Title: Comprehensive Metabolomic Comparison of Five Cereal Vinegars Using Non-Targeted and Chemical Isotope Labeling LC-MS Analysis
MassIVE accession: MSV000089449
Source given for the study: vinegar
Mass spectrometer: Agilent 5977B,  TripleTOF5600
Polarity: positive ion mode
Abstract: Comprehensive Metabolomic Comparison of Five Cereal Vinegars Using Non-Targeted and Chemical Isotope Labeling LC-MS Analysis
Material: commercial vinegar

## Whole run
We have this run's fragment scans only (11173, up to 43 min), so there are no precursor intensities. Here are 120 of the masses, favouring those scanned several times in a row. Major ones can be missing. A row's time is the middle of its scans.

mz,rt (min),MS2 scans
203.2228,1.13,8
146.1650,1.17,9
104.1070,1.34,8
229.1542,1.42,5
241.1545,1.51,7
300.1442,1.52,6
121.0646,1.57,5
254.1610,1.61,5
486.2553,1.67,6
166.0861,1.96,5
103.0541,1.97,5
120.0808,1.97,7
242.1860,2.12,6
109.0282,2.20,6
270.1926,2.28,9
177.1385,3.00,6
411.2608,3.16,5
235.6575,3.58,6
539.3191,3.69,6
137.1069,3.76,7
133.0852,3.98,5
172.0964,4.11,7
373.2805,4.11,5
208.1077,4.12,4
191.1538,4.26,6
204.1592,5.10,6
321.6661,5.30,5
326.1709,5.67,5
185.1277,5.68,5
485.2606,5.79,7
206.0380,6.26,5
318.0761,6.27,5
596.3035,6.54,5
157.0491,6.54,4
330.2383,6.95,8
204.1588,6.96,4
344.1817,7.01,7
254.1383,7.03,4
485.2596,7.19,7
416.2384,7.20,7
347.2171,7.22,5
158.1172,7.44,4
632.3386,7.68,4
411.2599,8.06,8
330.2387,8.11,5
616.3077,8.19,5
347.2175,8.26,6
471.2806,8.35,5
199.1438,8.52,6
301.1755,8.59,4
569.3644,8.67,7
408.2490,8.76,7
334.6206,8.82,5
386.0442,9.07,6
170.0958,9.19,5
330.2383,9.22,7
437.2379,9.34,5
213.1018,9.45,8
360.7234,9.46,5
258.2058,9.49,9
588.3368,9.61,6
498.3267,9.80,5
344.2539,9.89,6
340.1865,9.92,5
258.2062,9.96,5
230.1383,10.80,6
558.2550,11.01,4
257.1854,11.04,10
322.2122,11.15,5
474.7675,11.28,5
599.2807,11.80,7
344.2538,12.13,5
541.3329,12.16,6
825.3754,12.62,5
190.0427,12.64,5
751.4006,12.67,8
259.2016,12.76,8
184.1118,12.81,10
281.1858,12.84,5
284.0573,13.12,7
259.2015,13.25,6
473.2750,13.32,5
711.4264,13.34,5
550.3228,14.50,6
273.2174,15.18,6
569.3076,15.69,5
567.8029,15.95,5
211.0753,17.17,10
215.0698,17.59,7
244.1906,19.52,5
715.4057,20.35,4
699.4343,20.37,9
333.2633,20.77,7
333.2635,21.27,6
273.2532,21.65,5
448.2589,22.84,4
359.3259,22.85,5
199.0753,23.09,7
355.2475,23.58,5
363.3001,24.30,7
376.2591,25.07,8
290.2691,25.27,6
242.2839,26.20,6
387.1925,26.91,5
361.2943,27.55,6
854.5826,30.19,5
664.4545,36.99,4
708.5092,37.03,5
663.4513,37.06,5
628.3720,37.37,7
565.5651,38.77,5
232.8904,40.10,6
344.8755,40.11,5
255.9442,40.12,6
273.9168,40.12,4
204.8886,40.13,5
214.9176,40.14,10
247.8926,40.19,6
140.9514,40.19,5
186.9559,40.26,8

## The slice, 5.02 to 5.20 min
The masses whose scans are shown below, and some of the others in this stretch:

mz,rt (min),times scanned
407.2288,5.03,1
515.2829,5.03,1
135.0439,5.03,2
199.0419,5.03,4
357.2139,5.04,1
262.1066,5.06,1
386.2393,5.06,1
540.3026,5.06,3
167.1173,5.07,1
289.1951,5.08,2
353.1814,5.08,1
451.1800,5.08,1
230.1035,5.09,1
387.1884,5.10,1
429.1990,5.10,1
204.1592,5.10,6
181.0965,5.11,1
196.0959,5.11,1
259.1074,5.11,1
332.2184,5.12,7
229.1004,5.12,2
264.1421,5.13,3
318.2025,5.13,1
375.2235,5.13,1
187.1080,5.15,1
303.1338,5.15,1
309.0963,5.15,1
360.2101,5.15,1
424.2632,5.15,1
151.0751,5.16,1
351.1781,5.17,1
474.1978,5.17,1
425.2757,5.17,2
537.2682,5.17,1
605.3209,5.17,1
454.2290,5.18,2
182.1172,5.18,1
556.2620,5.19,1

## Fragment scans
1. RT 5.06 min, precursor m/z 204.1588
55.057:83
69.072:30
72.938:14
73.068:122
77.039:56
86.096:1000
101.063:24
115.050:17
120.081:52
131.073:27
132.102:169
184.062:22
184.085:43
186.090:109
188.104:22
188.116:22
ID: Tentative composition C10H22NO3+. The call may need more than this one scan. (p = 0.61).
Assigned peaks: 132.102 = C6H14NO2+ (loss of C4H8O) | 120.081 = C8H10N+ | 86.096 = C5H12N+ | 77.039 = C6H5+

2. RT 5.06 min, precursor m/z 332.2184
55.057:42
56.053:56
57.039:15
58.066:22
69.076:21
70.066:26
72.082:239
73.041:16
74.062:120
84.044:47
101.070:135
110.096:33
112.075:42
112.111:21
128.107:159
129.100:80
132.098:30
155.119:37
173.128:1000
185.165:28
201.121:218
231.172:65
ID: C15H30N3O5+; most likely C15H29N3O5 as [M+H]+. No structure assigned. (p = 0.95).
Structure candidates for C15H29N3O5 [M+H]+, most likely first: Thr-Val-Leu, CC(C)CC(NC(=O)C(NC(=O)C(N)C(C)O)C(C)C)C(=O)O: 0.20 | Thr-Val-Ile, CCC(C)C(NC(=O)C(NC(=O)C(N)C(C)O)C(C)C)C(=O)O: 0.14 | none of these: 0.66
Assigned peaks: 173.128 = C8H17N2O2+ | 128.107 = C7H14NO+ | 112.075 = C6H10NO+ | 101.070 = C4H9N2O+ | 84.044 = C4H6NO+ | 72.082 = C4H10N+

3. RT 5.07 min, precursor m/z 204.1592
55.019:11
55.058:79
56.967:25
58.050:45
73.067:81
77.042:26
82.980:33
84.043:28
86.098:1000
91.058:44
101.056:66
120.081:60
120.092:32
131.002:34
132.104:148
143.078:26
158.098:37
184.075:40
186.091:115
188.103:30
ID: Tentative composition C10H22NO3+. The call may need more than this one scan. Some main peaks are unassigned, so the spectrum may be mixed.

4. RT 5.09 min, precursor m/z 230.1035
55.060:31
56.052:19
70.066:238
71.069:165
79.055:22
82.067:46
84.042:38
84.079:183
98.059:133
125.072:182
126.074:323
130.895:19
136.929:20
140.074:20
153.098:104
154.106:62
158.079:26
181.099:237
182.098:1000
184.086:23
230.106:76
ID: The ion is C10H17N2O2S+. What was isolated is the M+1 isotope of that ion.

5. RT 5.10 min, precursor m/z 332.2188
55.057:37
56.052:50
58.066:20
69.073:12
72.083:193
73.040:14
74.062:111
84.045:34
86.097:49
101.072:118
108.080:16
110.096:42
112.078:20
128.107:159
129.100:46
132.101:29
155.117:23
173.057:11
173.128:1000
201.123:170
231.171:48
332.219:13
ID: C15H30N3O5+; most likely C15H29N3O5 as [M+H]+. No structure assigned. (p = 0.98).
Structure candidates for C15H29N3O5 [M+H]+, most likely first: Thr-Val-Leu, CC(C)CC(NC(=O)C(NC(=O)C(N)C(C)O)C(C)C)C(=O)O: 0.21 | Thr-Val-Ile, CCC(C)C(NC(=O)C(NC(=O)C(N)C(C)O)C(C)C)C(=O)O: 0.09 | none of these: 0.70
Assigned peaks: 332.219 = C15H30N3O5+ (precursor) | 231.171 = C11H23N2O3+ | 201.123 = C9H17N2O3+ | 173.128 = C8H17N2O2+ | 128.107 = C7H14NO+ | 110.096 = C7H12N+ | 101.072 = C4H9N2O+ | 86.097 = C5H12N+

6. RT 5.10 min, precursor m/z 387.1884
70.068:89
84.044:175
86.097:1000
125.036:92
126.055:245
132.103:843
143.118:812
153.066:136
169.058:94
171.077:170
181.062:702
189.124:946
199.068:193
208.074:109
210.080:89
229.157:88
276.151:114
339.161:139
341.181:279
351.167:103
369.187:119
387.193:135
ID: Neutral losses: 2 H2O to 351.167. Small ions: 132.103 C6H14NO2+, 86.097 C5H12N+, 84.044 C4H6NO+.

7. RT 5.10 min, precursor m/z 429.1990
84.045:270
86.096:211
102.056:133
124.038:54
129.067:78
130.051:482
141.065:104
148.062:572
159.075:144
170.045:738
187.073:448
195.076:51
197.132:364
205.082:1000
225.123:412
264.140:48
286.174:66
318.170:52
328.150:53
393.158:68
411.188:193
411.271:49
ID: C18H29N4O8+; most likely C18H28N4O8 as [M+H]+. No structure assigned. (p = 0.92). Class: Polypeptides.
Assigned peaks: 411.188 = C18H27N4O7+ (loss of H2O) | 328.150 = C14H22N3O6+ | 225.123 = C11H17N2O3+ | 205.082 = C7H13N2O5+ | 197.132 = C15H17+ | 195.076 = C9H11N2O3+ | 187.073 = C10H9N3O+• | 170.045 = C7H8NO4+ | 141.065 = C6H9N2O2+ | 130.051 = C5H8NO3+ | 129.067 = C5H9N2O2+ | 102.056 = C4H8NO2+ | 86.096 = C5H12N+ | 84.045 = C4H6NO+

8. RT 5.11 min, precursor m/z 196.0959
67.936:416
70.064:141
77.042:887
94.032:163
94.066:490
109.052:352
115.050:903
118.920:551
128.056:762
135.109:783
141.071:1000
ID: Small ions: 94.066 C6H8N+.

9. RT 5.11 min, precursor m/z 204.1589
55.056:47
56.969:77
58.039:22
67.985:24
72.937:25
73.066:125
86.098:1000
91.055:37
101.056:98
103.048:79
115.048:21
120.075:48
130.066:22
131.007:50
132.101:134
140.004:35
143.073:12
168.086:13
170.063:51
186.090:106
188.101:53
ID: Tentative composition C10H22NO3+. The call may need more than this one scan. Some main peaks are unassigned, so the spectrum may be mixed.

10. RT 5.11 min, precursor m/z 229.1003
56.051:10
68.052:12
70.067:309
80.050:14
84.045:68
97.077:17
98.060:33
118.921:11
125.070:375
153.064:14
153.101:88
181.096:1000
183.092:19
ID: Tentatively cyclo(methionylpropyl), CSCCC1NC(=O)C2CCCN2C1=O or a related isomer (C10H16N2O2S, [M+H]+). (p = 0.59).
Assigned peaks: 181.096 = C9H13N2O2+ (loss of CH4S) | 125.070 = C6H9N2O+ | 84.045 = C4H6NO+

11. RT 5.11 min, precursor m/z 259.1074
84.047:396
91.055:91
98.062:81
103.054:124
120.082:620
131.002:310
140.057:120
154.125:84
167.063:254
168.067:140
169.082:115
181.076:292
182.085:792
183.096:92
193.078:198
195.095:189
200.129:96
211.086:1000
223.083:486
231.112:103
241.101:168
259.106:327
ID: C14H15N2O3+; most likely C14H14N2O3 as [M+H]+. No structure assigned.

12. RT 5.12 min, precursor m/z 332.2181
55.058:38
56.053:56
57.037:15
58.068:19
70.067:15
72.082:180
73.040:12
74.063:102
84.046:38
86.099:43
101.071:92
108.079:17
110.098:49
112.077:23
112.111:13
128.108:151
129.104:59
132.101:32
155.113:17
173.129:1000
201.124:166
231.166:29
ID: C15H30N3O5+; most likely C15H29N3O5 as [M+H]+. No structure assigned. (p = 0.98).
Structure candidates for C15H29N3O5 [M+H]+, most likely first: Thr-Val-Leu, CC(C)CC(NC(=O)C(NC(=O)C(N)C(C)O)C(C)C)C(=O)O: 0.21 | Thr-Val-Ile, CCC(C)C(NC(=O)C(NC(=O)C(N)C(C)O)C(C)C)C(=O)O: 0.09 | none of these: 0.70
Assigned peaks: 201.124 = C9H17N2O3+ | 173.129 = C8H17N2O2+ | 128.108 = C7H14NO+ | 110.098 = C7H12N+ | 101.071 = C4H9N2O+

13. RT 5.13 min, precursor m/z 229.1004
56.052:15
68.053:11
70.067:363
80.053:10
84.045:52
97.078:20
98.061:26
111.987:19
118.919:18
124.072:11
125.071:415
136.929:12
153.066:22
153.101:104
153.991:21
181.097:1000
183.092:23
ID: Tentatively cyclo(methionylpropyl), CSCCC1NC(=O)C2CCCN2C1=O or a related isomer (C10H16N2O2S, [M+H]+). (p = 0.59).
Assigned peaks: 181.097 = C9H13N2O2+ (loss of CH4S) | 125.071 = C6H9N2O+ | 84.045 = C4H6NO+

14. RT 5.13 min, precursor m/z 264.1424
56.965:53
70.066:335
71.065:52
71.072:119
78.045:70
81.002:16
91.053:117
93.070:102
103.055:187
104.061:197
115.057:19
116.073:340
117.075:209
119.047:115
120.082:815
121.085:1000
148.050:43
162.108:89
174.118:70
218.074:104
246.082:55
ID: Small ions: 120.082 C8H10N+, 103.055 C8H7+, 93.070 C7H9+, 70.066 C4H8N+.

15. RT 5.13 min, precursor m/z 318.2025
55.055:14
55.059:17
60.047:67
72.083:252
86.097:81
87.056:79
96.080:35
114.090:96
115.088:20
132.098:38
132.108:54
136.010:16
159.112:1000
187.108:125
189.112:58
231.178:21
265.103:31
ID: Small ions: 87.056 C3H7N2O+, 86.097 C5H12N+.

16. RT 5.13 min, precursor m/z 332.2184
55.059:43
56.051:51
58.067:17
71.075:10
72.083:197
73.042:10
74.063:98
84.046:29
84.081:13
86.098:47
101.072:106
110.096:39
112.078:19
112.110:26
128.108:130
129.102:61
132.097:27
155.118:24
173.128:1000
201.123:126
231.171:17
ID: C15H30N3O5+; most likely C15H29N3O5 as [M+H]+. No structure assigned. (p = 0.95).
Structure candidates for C15H29N3O5 [M+H]+, most likely first: Thr-Val-Leu, CC(C)CC(NC(=O)C(NC(=O)C(N)C(C)O)C(C)C)C(=O)O: 0.20 | Thr-Val-Ile, CCC(C)C(NC(=O)C(NC(=O)C(N)C(C)O)C(C)C)C(=O)O: 0.14 | none of these: 0.66
Assigned peaks: 201.123 = C9H17N2O3+ | 173.128 = C8H17N2O2+ | 129.102 = C6H13N2O+ | 128.108 = C7H14NO+ | 101.072 = C4H9N2O+ | 86.098 = C5H12N+

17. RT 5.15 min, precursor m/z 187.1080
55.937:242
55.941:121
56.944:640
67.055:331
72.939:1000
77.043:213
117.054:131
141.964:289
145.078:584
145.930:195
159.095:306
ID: Small ions: 117.054 C5H9O3+, 67.055 C5H7+.

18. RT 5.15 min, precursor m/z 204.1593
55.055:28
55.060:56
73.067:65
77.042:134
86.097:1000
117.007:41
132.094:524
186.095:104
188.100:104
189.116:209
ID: Tentative composition C10H22NO3+. (p = 0.65).
Assigned peaks: 132.094 = C10H12+• | 86.097 = C5H12N+

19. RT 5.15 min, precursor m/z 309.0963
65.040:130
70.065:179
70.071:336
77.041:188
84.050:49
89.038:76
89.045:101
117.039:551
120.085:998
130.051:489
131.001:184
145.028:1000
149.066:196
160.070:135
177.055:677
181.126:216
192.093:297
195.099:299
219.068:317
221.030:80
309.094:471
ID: Neutral losses: C5H8O4 to 177.055. Small ions: 89.038 C7H5+, 70.065 C4H8N+, 65.040 C5H5+.

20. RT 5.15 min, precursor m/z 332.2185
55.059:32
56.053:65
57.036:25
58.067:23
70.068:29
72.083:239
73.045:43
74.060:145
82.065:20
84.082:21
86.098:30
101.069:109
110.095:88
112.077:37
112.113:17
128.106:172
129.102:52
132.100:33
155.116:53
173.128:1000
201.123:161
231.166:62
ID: C15H30N3O5+; most likely C15H29N3O5 as [M+H]+. No structure assigned. A better scan would help confirm this. (p = 0.91).
Structure candidates for C15H29N3O5 [M+H]+, most likely first: Thr-Val-Leu, CC(C)CC(NC(=O)C(NC(=O)C(N)C(C)O)C(C)C)C(=O)O: 0.19 | Thr-Val-Ile, CCC(C)C(NC(=O)C(NC(=O)C(N)C(C)O)C(C)C)C(=O)O: 0.08 | none of these: 0.73
Assigned peaks: 201.123 = C9H17N2O3+ | 173.128 = C8H17N2O2+ | 129.102 = C6H13N2O+ | 128.106 = C7H14NO+ | 110.095 = C7H12N+ | 74.060 = C3H8NO+

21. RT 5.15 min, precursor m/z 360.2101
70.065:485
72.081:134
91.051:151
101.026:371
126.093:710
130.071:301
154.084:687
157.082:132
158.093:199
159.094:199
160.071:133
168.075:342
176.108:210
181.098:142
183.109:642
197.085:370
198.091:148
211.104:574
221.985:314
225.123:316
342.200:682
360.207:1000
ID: Neutral losses: H2O to 342.200. Small ions: 72.081 C4H10N+, 70.065 C4H8N+.

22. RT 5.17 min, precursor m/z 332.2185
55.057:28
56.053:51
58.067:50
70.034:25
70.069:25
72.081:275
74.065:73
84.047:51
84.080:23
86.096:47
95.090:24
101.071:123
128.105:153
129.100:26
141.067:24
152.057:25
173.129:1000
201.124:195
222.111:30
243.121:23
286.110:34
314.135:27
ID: C15H30N3O5+; most likely C15H29N3O5 as [M+H]+. No structure assigned. (p = 0.94).
Structure candidates for C15H29N3O5 [M+H]+, most likely first: Thr-Val-Leu, CC(C)CC(NC(=O)C(NC(=O)C(N)C(C)O)C(C)C)C(=O)O: 0.20 | Thr-Val-Ile, CCC(C)C(NC(=O)C(NC(=O)C(N)C(C)O)C(C)C)C(=O)O: 0.14 | none of these: 0.66
Assigned peaks: 201.124 = C9H17N2O3+ | 173.129 = C8H17N2O2+ | 101.071 = C4H9N2O+ | 86.096 = C5H12N+ | 72.081 = C4H10N+

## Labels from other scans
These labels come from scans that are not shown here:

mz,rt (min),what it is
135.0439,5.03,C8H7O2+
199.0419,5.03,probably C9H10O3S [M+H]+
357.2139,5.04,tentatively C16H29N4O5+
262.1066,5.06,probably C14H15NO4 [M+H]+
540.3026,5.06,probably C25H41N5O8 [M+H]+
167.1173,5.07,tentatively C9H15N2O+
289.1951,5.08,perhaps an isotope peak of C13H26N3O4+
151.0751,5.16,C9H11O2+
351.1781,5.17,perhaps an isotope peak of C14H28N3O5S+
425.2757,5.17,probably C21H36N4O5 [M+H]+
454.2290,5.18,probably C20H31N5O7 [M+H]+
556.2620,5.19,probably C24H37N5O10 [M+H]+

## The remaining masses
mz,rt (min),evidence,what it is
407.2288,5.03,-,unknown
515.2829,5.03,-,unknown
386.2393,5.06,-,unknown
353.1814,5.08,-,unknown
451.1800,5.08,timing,probably [M+Na]+ of the molecule that gives 429.1990 (C18H28N4O8)
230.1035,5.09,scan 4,perhaps an isotope peak of C10H17N2O2S+
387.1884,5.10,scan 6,unknown
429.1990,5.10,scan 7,probably C18H28N4O8 [M+H]+
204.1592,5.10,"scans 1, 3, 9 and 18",tentatively C10H22NO3+
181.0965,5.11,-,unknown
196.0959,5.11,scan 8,unknown
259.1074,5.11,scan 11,probably C14H14N2O3 [M+H]+
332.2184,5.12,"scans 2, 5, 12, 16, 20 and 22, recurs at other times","probably C15H29N3O5 [M+H]+ (perhaps background, or a peak's tail)"
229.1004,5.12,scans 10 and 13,"tentatively cyclo(methionylpropyl) or an isomer, C10H16N2O2S [M+H]+"
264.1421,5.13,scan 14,unknown
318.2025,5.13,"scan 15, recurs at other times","unknown (perhaps background, or a peak's tail)"
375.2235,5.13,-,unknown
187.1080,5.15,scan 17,unknown
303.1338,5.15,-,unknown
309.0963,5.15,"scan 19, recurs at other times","unknown (perhaps background, or a peak's tail)"
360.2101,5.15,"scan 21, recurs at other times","unknown (perhaps background, or a peak's tail)"
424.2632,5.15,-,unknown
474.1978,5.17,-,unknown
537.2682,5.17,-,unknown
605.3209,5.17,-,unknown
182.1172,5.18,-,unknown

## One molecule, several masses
- At 5.10 min, 2 masses probably come from one molecule, C18H28N4O8: 429.1990 [M+H]+ and 451.1800 [M+Na]+.